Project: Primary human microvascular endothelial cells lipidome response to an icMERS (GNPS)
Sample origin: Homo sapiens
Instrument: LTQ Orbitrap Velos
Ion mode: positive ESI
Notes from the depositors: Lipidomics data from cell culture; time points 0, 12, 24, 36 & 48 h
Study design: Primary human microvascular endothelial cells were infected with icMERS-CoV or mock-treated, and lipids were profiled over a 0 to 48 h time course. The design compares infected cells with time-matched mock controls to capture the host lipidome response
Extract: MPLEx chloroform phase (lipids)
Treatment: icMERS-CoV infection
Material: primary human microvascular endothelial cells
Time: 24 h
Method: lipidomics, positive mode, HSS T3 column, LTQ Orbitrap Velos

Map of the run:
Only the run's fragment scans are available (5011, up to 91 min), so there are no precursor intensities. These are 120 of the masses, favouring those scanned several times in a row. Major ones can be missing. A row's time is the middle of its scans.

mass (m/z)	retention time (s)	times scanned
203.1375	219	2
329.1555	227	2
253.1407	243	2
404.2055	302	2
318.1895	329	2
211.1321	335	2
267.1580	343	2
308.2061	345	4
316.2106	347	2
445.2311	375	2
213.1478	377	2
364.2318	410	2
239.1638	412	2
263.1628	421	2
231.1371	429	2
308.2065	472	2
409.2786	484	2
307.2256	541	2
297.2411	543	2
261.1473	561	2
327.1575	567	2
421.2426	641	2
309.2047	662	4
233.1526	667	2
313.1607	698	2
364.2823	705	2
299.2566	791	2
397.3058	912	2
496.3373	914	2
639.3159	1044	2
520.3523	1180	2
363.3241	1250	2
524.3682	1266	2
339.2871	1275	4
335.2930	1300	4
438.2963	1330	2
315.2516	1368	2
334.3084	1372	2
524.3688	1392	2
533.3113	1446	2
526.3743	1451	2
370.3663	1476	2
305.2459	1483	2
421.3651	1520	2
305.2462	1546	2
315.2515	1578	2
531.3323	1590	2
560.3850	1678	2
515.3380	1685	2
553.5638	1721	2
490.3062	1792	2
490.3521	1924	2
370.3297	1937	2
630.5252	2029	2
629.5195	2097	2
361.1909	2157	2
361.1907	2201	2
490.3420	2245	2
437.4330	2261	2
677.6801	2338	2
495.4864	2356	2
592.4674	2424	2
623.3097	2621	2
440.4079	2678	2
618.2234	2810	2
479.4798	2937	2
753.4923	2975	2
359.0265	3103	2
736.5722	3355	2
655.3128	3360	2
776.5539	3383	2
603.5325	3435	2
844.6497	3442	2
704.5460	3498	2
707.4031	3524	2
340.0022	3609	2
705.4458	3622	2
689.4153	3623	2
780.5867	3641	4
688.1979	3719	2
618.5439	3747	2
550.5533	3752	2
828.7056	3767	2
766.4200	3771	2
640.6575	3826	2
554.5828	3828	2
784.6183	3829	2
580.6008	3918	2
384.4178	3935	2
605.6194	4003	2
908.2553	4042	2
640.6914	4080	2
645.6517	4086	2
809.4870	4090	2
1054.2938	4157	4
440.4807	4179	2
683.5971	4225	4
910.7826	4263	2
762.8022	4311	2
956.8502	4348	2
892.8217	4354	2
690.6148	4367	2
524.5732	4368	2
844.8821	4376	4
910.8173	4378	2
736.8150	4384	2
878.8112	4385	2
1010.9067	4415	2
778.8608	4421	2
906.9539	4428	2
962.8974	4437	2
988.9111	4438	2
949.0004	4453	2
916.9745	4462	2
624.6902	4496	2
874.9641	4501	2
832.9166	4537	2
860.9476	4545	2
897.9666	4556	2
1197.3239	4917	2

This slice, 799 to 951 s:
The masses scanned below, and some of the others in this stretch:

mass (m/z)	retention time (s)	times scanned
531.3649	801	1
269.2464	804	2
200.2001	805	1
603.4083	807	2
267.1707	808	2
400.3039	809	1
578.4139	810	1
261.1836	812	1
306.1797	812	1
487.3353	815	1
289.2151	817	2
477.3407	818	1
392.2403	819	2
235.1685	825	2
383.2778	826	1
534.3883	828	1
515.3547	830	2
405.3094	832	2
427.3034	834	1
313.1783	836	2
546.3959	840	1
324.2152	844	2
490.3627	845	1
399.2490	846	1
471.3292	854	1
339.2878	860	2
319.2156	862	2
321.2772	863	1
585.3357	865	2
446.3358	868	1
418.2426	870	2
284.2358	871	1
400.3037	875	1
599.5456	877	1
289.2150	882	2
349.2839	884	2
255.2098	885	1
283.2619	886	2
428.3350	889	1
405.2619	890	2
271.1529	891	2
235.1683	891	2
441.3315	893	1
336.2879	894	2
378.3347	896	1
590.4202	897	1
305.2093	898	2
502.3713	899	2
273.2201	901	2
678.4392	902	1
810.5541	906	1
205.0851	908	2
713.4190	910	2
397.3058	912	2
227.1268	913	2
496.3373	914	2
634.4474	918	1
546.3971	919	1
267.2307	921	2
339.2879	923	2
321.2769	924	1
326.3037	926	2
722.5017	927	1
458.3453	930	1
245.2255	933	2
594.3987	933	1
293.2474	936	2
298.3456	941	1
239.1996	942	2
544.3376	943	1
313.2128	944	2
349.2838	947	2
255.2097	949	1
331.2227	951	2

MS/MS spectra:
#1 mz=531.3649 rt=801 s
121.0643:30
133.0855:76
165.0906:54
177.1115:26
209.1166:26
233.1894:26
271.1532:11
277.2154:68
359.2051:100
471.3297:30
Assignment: Fragments with one fitting formula: 165.0906 C10H13O2+, 133.0855 C6H13O3+, 121.0643 C8H9O+. Commonly read as 133.0855 (polyethylene glycol unit), though other structures fit.

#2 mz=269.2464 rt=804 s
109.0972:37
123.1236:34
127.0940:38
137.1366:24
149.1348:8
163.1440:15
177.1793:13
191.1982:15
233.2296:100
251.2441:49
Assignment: Composition C17H33O2+; not identified further. This scan alone may not settle the call. Some main peaks are unassigned, so the spectrum may be mixed.

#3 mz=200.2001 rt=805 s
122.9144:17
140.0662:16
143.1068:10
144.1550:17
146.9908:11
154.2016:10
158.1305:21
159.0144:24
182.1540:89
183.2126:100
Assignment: Tentative composition C12H26NO+.

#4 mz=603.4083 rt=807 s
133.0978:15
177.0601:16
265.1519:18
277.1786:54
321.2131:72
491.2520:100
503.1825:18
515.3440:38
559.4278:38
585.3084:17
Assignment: Tentative composition C32H59O10+. This scan alone may not settle the call. Some main peaks are unassigned, so the spectrum may be mixed.

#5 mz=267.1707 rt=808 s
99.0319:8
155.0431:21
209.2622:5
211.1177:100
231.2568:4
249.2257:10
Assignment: Composition C12H28O4P+; not identified further. This scan alone may not settle the call. Some main peaks are unassigned, so the spectrum may be mixed.

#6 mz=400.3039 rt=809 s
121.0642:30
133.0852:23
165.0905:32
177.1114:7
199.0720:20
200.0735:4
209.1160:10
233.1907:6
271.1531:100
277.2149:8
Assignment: [M+NH4]+ of C22H38O5, probably Triton X-45(n=4), CC(C)(C)CC(C)(C)c1ccc(OCCOCCOCCOCCO)cc1.
Possible structures for C22H38O5 [M+NH4]+ (probability):
  Triton X-45(n=4), CC(C)(C)CC(C)(C)c1ccc(OCCOCCOCCOCCO)cc1: 0.72
  CCCCCC(C)(C)c1ccc(OCCOCCOCCOCCO)cc1: 0.04
  none of these: 0.24
Peak assignments:
  121.0642 = C8H9O+
  165.0905 = C10H13O2+
  209.1160 = C12H17O3+
  271.1531 = C14H23O5+ (piece *c1ccc(OCCOCCOCCOCCO)cc1)

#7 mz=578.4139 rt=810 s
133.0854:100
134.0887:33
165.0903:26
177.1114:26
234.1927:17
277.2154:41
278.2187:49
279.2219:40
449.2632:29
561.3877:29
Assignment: Mass differences fit NH3 to 561.3877. Fragments with one fitting formula: 133.0854 C6H13O3+. Commonly read as 133.0854 (polyethylene glycol unit), though other structures fit.

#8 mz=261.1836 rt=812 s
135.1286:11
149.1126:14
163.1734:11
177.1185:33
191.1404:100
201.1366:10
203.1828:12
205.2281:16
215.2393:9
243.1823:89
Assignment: Composition C17H25O2+; not identified further. This scan alone may not settle the call. Some main peaks are unassigned, so the spectrum may be mixed.

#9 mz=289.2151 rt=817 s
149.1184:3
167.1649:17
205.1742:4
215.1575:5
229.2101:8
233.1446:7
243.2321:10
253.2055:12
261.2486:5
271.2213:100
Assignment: Composition C19H29O2+; not identified further. This scan alone may not settle the call. Some main peaks are unassigned, so the spectrum may be mixed.

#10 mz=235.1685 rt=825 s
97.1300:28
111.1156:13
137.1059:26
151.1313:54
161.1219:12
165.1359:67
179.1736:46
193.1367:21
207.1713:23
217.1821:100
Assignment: Composition C15H23O2+; not identified further. This scan alone may not settle the call. Some main peaks are unassigned, so the spectrum may be mixed.

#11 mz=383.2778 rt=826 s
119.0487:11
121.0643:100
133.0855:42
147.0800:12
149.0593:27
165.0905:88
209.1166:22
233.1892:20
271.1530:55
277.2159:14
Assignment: [M+H]+ of C22H38O5, probably Triton X-45(n=4), CC(C)(C)CC(C)(C)c1ccc(OCCOCCOCCOCCO)cc1. Likely class: Benzene and substituted derivatives.
Possible structures for C22H38O5 [M+H]+ (probability):
  Triton X-45(n=4), CC(C)(C)CC(C)(C)c1ccc(OCCOCCOCCOCCO)cc1: 0.75
  none of these: 0.25
Peak assignments:
  119.0487 = C8H7O+
  121.0643 = C8H9O+
  147.0800 = C10H11O+
  149.0593 = C9H9O2+
  165.0905 = C10H13O2+
  209.1166 = C12H17O3+
  233.1892 = C16H25O+ (piece *CCOc1ccc(C(C)(C)CC(C)(C)C)cc1)
  271.1530 = C14H23O5+ (piece *c1ccc(OCCOCCOCCOCCO)cc1)
  277.2159 = C18H29O2+ (piece *CCOCCOc1ccc(C(C)(C)CC(C)(C)C)cc1)

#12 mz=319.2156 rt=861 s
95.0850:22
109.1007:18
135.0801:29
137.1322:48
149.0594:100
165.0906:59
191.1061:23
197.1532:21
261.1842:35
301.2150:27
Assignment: Fragments with one fitting formula: 137.1322 C10H17+, 109.1007 C8H13+, 95.0850 C7H11+.

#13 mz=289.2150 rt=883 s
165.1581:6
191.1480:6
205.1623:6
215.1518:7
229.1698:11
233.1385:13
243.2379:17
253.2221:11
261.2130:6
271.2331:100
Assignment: Composition C19H29O2+; not identified further. This scan alone may not settle the call. Some main peaks are unassigned, so the spectrum may be mixed.

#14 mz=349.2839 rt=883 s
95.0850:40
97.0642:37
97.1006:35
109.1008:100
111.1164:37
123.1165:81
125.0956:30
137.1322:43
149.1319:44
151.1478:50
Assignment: Candidate ion formulas, none certain: C21H37N2O2+, score 0.39. Fragments with one fitting formula: 151.1478 C11H19+, 149.1319 C11H17+, 137.1322 C10H17+, 125.0956 C8H13O+, 123.1165 C9H15+, 111.1164 C8H15+, 109.1008 C8H13+, 97.1006 C7H13+, 97.0642 C6H9O+, 95.0850 C7H11+.

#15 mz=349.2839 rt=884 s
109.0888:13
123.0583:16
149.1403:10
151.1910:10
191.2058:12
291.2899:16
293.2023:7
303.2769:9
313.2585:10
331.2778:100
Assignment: Tentative composition C21H37N2O2+.

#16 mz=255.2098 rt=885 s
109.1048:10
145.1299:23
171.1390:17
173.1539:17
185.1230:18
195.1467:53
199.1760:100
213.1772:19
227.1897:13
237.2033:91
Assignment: No confident match or formula.

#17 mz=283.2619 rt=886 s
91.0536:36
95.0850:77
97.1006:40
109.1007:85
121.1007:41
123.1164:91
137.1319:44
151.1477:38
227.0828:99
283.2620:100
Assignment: Likely formula C18H34O2 ([M+H]+, ion C18H35O2+).
Peak assignments:
  91.0536 = C7H7+
  95.0850 = C7H11+
  97.1006 = C7H13+
  109.1007 = C8H13+
  121.1007 = C9H13+
  123.1164 = C9H15+
  137.1319 = C10H17+
  151.1477 = C11H19+
  283.2620 = C18H35O2+ (precursor)

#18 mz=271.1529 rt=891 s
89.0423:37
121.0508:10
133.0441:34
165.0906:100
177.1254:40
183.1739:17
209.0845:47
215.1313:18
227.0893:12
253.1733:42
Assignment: Composition C14H23O5+; not identified further. This scan alone may not settle the call. Some main peaks are unassigned, so the spectrum may be mixed.

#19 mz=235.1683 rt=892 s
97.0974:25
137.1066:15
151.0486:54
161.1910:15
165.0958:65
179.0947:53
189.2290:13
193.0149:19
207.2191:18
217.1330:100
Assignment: Composition C15H23O2+; not identified further. This scan alone may not settle the call. Some main peaks are unassigned, so the spectrum may be mixed.

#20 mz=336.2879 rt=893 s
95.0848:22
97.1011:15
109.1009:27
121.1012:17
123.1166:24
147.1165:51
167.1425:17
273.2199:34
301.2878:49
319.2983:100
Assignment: Composition C21H38NO2+; not identified further.
Peak assignments:
  95.0848 = C7H11+
  97.1011 = C7H13+
  109.1009 = C8H13+
  121.1012 = C9H13+
  123.1166 = C9H15+
  147.1165 = C11H15+
  167.1425 = C11H19O+
  273.2199 = C19H29O+

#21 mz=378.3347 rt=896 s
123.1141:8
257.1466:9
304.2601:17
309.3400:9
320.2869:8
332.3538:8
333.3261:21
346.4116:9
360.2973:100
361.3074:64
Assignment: Tentative composition C24H44NO2+.

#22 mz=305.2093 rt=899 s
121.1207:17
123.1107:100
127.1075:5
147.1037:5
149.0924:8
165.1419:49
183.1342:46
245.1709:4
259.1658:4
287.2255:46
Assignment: Composition C19H29O3+; not identified further. This scan alone may not settle the call. Some main peaks are unassigned, so the spectrum may be mixed.

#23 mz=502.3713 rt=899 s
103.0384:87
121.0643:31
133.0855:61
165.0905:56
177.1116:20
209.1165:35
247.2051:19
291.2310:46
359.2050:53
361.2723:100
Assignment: Composition C27H52NO7+; not identified further.
Peak assignments:
  103.0384 = C4H7O3+
  121.0643 = C8H9O+
  165.0905 = C10H13O2+
  209.1165 = C12H17O3+
  247.2051 = C17H27O+
  359.2050 = C18H31O7+

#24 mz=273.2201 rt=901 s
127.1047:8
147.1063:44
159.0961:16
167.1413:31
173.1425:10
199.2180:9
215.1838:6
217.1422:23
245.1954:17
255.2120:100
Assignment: Composition C19H29O+; not identified further. This scan alone may not settle the call. Some main peaks are unassigned, so the spectrum may be mixed.

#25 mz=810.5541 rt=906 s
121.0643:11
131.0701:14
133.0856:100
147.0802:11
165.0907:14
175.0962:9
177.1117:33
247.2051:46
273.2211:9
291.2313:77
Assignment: [M+NH4]+ of C41H76O14; a weak lead is CCCCCCCCCc1ccc(OCCOCCOCCOCCOCCOCCOCCOCCOCCOCCOCCOCCOCCO)cc1 or something close to it. Likely class: Phenol ethers.
Possible structures for C41H76O14 [M+NH4]+ (probability):
  CCCCCCCCCc1ccc(OCCOCCOCCOCCOCCOCCOCCOCCOCCOCCOCCOCCOCCO)cc1: 0.38
  CCC(C)CCC(CC)c1ccc(OCCOCCOCCOCCOCCOCCOCCOCCOCCOCCOCCOCCOCCO)cc1: 0.06
  CCCCCCC(C)(C)c1ccc(OCCOCCOCCOCCOCCOCCOCCOCCOCCOCCOCCOCCOCCO)cc1: 0.05
  CCCCCC(C)(CC)c1ccc(OCCOCCOCCOCCOCCOCCOCCOCCOCCOCCOCCOCCOCCO)cc1: 0.04
  none of these: 0.47
Peak assignments:
  121.0643 = C8H9O+
  131.0701 = C6H11O3+
  133.0856 = C6H13O3+
  147.0802 = C10H11O+
  165.0907 = C10H13O2+
  175.0962 = C8H15O4+
  177.1117 = C8H17O4+
  247.2051 = C17H27O+
  273.2211 = C19H29O+
  291.2313 = C19H31O2+

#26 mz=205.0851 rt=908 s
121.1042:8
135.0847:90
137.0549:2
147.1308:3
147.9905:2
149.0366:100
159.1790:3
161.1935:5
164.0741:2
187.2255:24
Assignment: Tentative composition C12H13O3+. This scan alone may not settle the call. Some main peaks are unassigned, so the spectrum may be mixed.

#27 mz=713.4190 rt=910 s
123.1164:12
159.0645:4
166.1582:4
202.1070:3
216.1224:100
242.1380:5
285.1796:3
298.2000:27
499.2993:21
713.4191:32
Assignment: Tentative composition C36H61N2O12+.
Peak assignments:
  123.1164 = C9H15+
  159.0645 = C7H11O4+
  216.1224 = C10H18NO4+
  242.1380 = C12H20NO4+
  298.2000 = C16H28NO4+
  499.2993 = C25H43N2O8+
  713.4191 = C36H61N2O12+ (precursor)

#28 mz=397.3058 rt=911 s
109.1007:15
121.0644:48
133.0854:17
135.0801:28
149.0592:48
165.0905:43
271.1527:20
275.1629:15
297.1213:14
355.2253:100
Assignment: Fragments with one fitting formula: 135.0801 C9H11O+, 133.0854 C6H13O3+, 121.0644 C8H9O+, 109.1007 C8H13+. Commonly read as 133.0854 (polyethylene glycol unit), though other structures fit.

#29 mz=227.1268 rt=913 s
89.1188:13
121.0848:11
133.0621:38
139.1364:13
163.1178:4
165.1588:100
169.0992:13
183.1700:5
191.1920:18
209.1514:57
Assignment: Tentative composition C12H19O4+. This scan alone may not settle the call. Some main peaks are unassigned, so the spectrum may be mixed.

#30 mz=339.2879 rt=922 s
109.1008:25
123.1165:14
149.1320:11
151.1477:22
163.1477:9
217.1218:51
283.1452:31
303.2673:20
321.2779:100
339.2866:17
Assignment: Likely formula C21H38O3 ([M+H]+, ion C21H39O3+).
Peak assignments:
  109.1008 = C8H13+
  123.1165 = C9H15+
  149.1320 = C11H17+
  151.1477 = C11H19+
  163.1477 = C12H19+
  303.2673 = C21H35O+ (loss of 2 H2O)
  321.2779 = C21H37O2+ (loss of H2O)
  339.2866 = C21H39O3+ (precursor)

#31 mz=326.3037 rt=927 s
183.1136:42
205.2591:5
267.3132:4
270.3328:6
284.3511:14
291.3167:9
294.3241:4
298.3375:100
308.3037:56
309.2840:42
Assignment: Tentative composition C20H40NO2+. Some main peaks are unassigned, so the spectrum may be mixed.

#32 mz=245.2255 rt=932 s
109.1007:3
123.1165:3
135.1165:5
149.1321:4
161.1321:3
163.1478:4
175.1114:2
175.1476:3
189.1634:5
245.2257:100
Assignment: Composition C18H29+; not identified further.
Peak assignments:
  109.1007 = C8H13+
  123.1165 = C9H15+
  135.1165 = C10H15+
  149.1321 = C11H17+ (loss of C7H12)
  161.1321 = C12H17+ (loss of C6H12)
  163.1478 = C12H19+ (loss of C6H10)
  175.1476 = C13H19+ (loss of C5H10)
  189.1634 = C14H21+ (loss of C4H8)
  245.2257 = C18H29+ (precursor)

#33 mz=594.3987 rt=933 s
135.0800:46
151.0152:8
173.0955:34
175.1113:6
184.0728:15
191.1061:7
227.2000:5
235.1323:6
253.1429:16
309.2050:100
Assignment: Likely formula C33H52O8 ([M+NH4]+, ion C33H56NO8+). Likely class: Benzene and substituted derivatives.
Possible structures for C33H52O8 [M+NH4]+ (probability):
  CCCCOCCOCC(O)COc1ccc(C(C)(C)c2ccc(OCC(O)COCCOCCCC)cc2)cc1 (in silico): 0.16
  none of these: 0.84
Peak assignments:
  135.0800 = C9H11O+
  173.0955 = C12H13O+
  175.1113 = C12H15O+
  191.1061 = C12H15O2+
  227.2000 = C14H27O2+
  235.1323 = C14H19O3+
  253.1429 = C14H21O4+
  309.2050 = C18H29O4+

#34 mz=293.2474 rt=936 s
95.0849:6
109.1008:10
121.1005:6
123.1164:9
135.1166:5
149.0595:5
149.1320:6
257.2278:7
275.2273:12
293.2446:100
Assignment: Mass differences fit 2 H2O to 257.2278. Fragments with one fitting formula: 149.1320 C11H17+, 135.1166 C10H15+, 123.1164 C9H15+, 121.1005 C9H13+, 109.1008 C8H13+, 95.0849 C7H11+.

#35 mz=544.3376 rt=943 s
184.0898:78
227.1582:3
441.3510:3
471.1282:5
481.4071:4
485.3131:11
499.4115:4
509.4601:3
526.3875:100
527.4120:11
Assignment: Tentative composition C26H52NNaO7P+. Another ion of the same compound would help confirm this. Some main peaks are unassigned, so the spectrum may be mixed.

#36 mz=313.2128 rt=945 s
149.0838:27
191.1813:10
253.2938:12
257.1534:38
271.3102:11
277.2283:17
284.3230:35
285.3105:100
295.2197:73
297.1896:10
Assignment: Composition C19H30NaO2+; not identified further. Another ion of the same compound would help confirm this.

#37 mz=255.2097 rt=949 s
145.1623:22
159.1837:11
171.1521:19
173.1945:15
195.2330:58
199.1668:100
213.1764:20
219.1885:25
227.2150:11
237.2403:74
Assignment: Mass differences fit CO to 227.2150, 2 H2O to 219.1885.

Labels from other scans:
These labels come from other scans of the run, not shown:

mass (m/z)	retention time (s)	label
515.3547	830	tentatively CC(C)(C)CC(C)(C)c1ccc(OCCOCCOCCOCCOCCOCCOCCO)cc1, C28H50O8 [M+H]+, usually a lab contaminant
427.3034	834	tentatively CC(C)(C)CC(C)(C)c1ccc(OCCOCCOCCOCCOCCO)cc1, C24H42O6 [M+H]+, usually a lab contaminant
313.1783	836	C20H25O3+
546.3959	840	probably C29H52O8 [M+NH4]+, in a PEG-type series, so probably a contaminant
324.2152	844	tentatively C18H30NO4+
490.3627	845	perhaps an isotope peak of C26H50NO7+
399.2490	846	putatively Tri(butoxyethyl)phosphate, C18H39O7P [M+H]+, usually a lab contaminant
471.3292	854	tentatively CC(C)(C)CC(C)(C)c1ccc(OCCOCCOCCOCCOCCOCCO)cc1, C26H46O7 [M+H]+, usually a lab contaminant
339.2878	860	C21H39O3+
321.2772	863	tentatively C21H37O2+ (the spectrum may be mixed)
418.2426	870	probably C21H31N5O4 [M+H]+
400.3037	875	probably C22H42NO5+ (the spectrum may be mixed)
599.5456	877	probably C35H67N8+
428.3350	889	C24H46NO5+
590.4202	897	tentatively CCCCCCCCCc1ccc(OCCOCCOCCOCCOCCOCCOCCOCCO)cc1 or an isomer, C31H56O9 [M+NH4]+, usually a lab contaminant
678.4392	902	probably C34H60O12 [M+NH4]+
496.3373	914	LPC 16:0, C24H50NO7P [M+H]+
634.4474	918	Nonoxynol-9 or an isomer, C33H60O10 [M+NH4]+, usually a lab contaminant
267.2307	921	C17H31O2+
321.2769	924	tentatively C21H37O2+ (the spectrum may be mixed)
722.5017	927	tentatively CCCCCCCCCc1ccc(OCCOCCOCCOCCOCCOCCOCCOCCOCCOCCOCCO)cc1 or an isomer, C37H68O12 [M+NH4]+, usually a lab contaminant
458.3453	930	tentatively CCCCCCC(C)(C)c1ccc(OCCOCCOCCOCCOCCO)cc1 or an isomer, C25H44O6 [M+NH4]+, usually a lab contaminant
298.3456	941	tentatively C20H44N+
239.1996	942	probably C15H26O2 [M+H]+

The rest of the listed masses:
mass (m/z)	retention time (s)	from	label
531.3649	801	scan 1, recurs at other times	not assigned (perhaps background, or a peak's tail)
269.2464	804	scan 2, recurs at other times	probably C17H33O2+ (the spectrum may be mixed) (perhaps background, or a peak's tail)
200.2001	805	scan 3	tentatively C12H26NO+
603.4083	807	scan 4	tentatively C32H59O10+ (the spectrum may be mixed)
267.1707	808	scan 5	probably C12H28O4P+ (the spectrum may be mixed)
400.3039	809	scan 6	likely Triton X-45(n=4), C22H38O5 [M+NH4]+, usually a lab contaminant
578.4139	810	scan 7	not assigned
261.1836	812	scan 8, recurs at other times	probably C17H25O2+ (the spectrum may be mixed) (perhaps background, or a peak's tail)
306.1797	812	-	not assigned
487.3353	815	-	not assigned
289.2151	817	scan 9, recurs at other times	probably C19H29O2+ (the spectrum may be mixed) (perhaps background, or a peak's tail)
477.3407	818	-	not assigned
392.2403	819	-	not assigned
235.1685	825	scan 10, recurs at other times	probably C15H23O2+ (the spectrum may be mixed) (perhaps background, or a peak's tail)
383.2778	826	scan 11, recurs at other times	likely Triton X-45(n=4), C22H38O5 [M+H]+, usually a lab contaminant (perhaps background, or a peak's tail)
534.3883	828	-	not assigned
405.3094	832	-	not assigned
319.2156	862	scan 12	not assigned
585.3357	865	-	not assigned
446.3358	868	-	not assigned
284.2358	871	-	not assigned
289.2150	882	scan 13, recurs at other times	probably C19H29O2+ (the spectrum may be mixed) (perhaps background, or a peak's tail)
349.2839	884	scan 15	tentatively C21H37N2O2+
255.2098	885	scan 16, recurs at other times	not assigned (perhaps background, or a peak's tail)
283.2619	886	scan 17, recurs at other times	probably C18H34O2 [M+H]+ (perhaps background, or a peak's tail)
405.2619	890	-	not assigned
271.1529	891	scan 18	probably C14H23O5+ (the spectrum may be mixed)
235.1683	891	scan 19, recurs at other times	probably C15H23O2+ (the spectrum may be mixed) (perhaps background, or a peak's tail)
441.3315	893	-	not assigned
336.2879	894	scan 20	C21H38NO2+
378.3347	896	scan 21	tentatively C24H44NO2+
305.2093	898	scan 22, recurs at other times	probably C19H29O3+ (the spectrum may be mixed) (perhaps background, or a peak's tail)
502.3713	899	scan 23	C27H52NO7+, in a PEG-type series, so probably a contaminant
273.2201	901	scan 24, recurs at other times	probably C19H29O+ (the spectrum may be mixed) (perhaps background, or a peak's tail)
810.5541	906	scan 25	tentatively CCCCCCCCCc1ccc(OCCOCCOCCOCCOCCOCCOCCOCCOCCOCCOCCOCCOCCO)cc1 or an isomer, C41H76O14 [M+NH4]+, usually a lab contaminant
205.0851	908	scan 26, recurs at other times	tentatively C12H13O3+ (the spectrum may be mixed) (perhaps background, or a peak's tail)
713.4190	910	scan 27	tentatively C36H61N2O12+
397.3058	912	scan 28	not assigned
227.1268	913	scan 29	tentatively C12H19O4+ (the spectrum may be mixed)
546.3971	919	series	probably an ethoxylated polymer, one of a series with steps of C2H4O
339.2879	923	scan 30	probably C21H38O3 [M+H]+
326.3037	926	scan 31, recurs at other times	tentatively C20H40NO2+ (the spectrum may be mixed) (perhaps background, or a peak's tail)
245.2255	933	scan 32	C18H29+
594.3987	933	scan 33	probably C33H52O8 [M+NH4]+
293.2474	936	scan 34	not assigned
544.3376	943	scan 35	tentatively C26H52NNaO7P+ (the spectrum may be mixed)
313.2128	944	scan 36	probably C19H30NaO2+
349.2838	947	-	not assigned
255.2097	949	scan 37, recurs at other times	not assigned (perhaps background, or a peak's tail)
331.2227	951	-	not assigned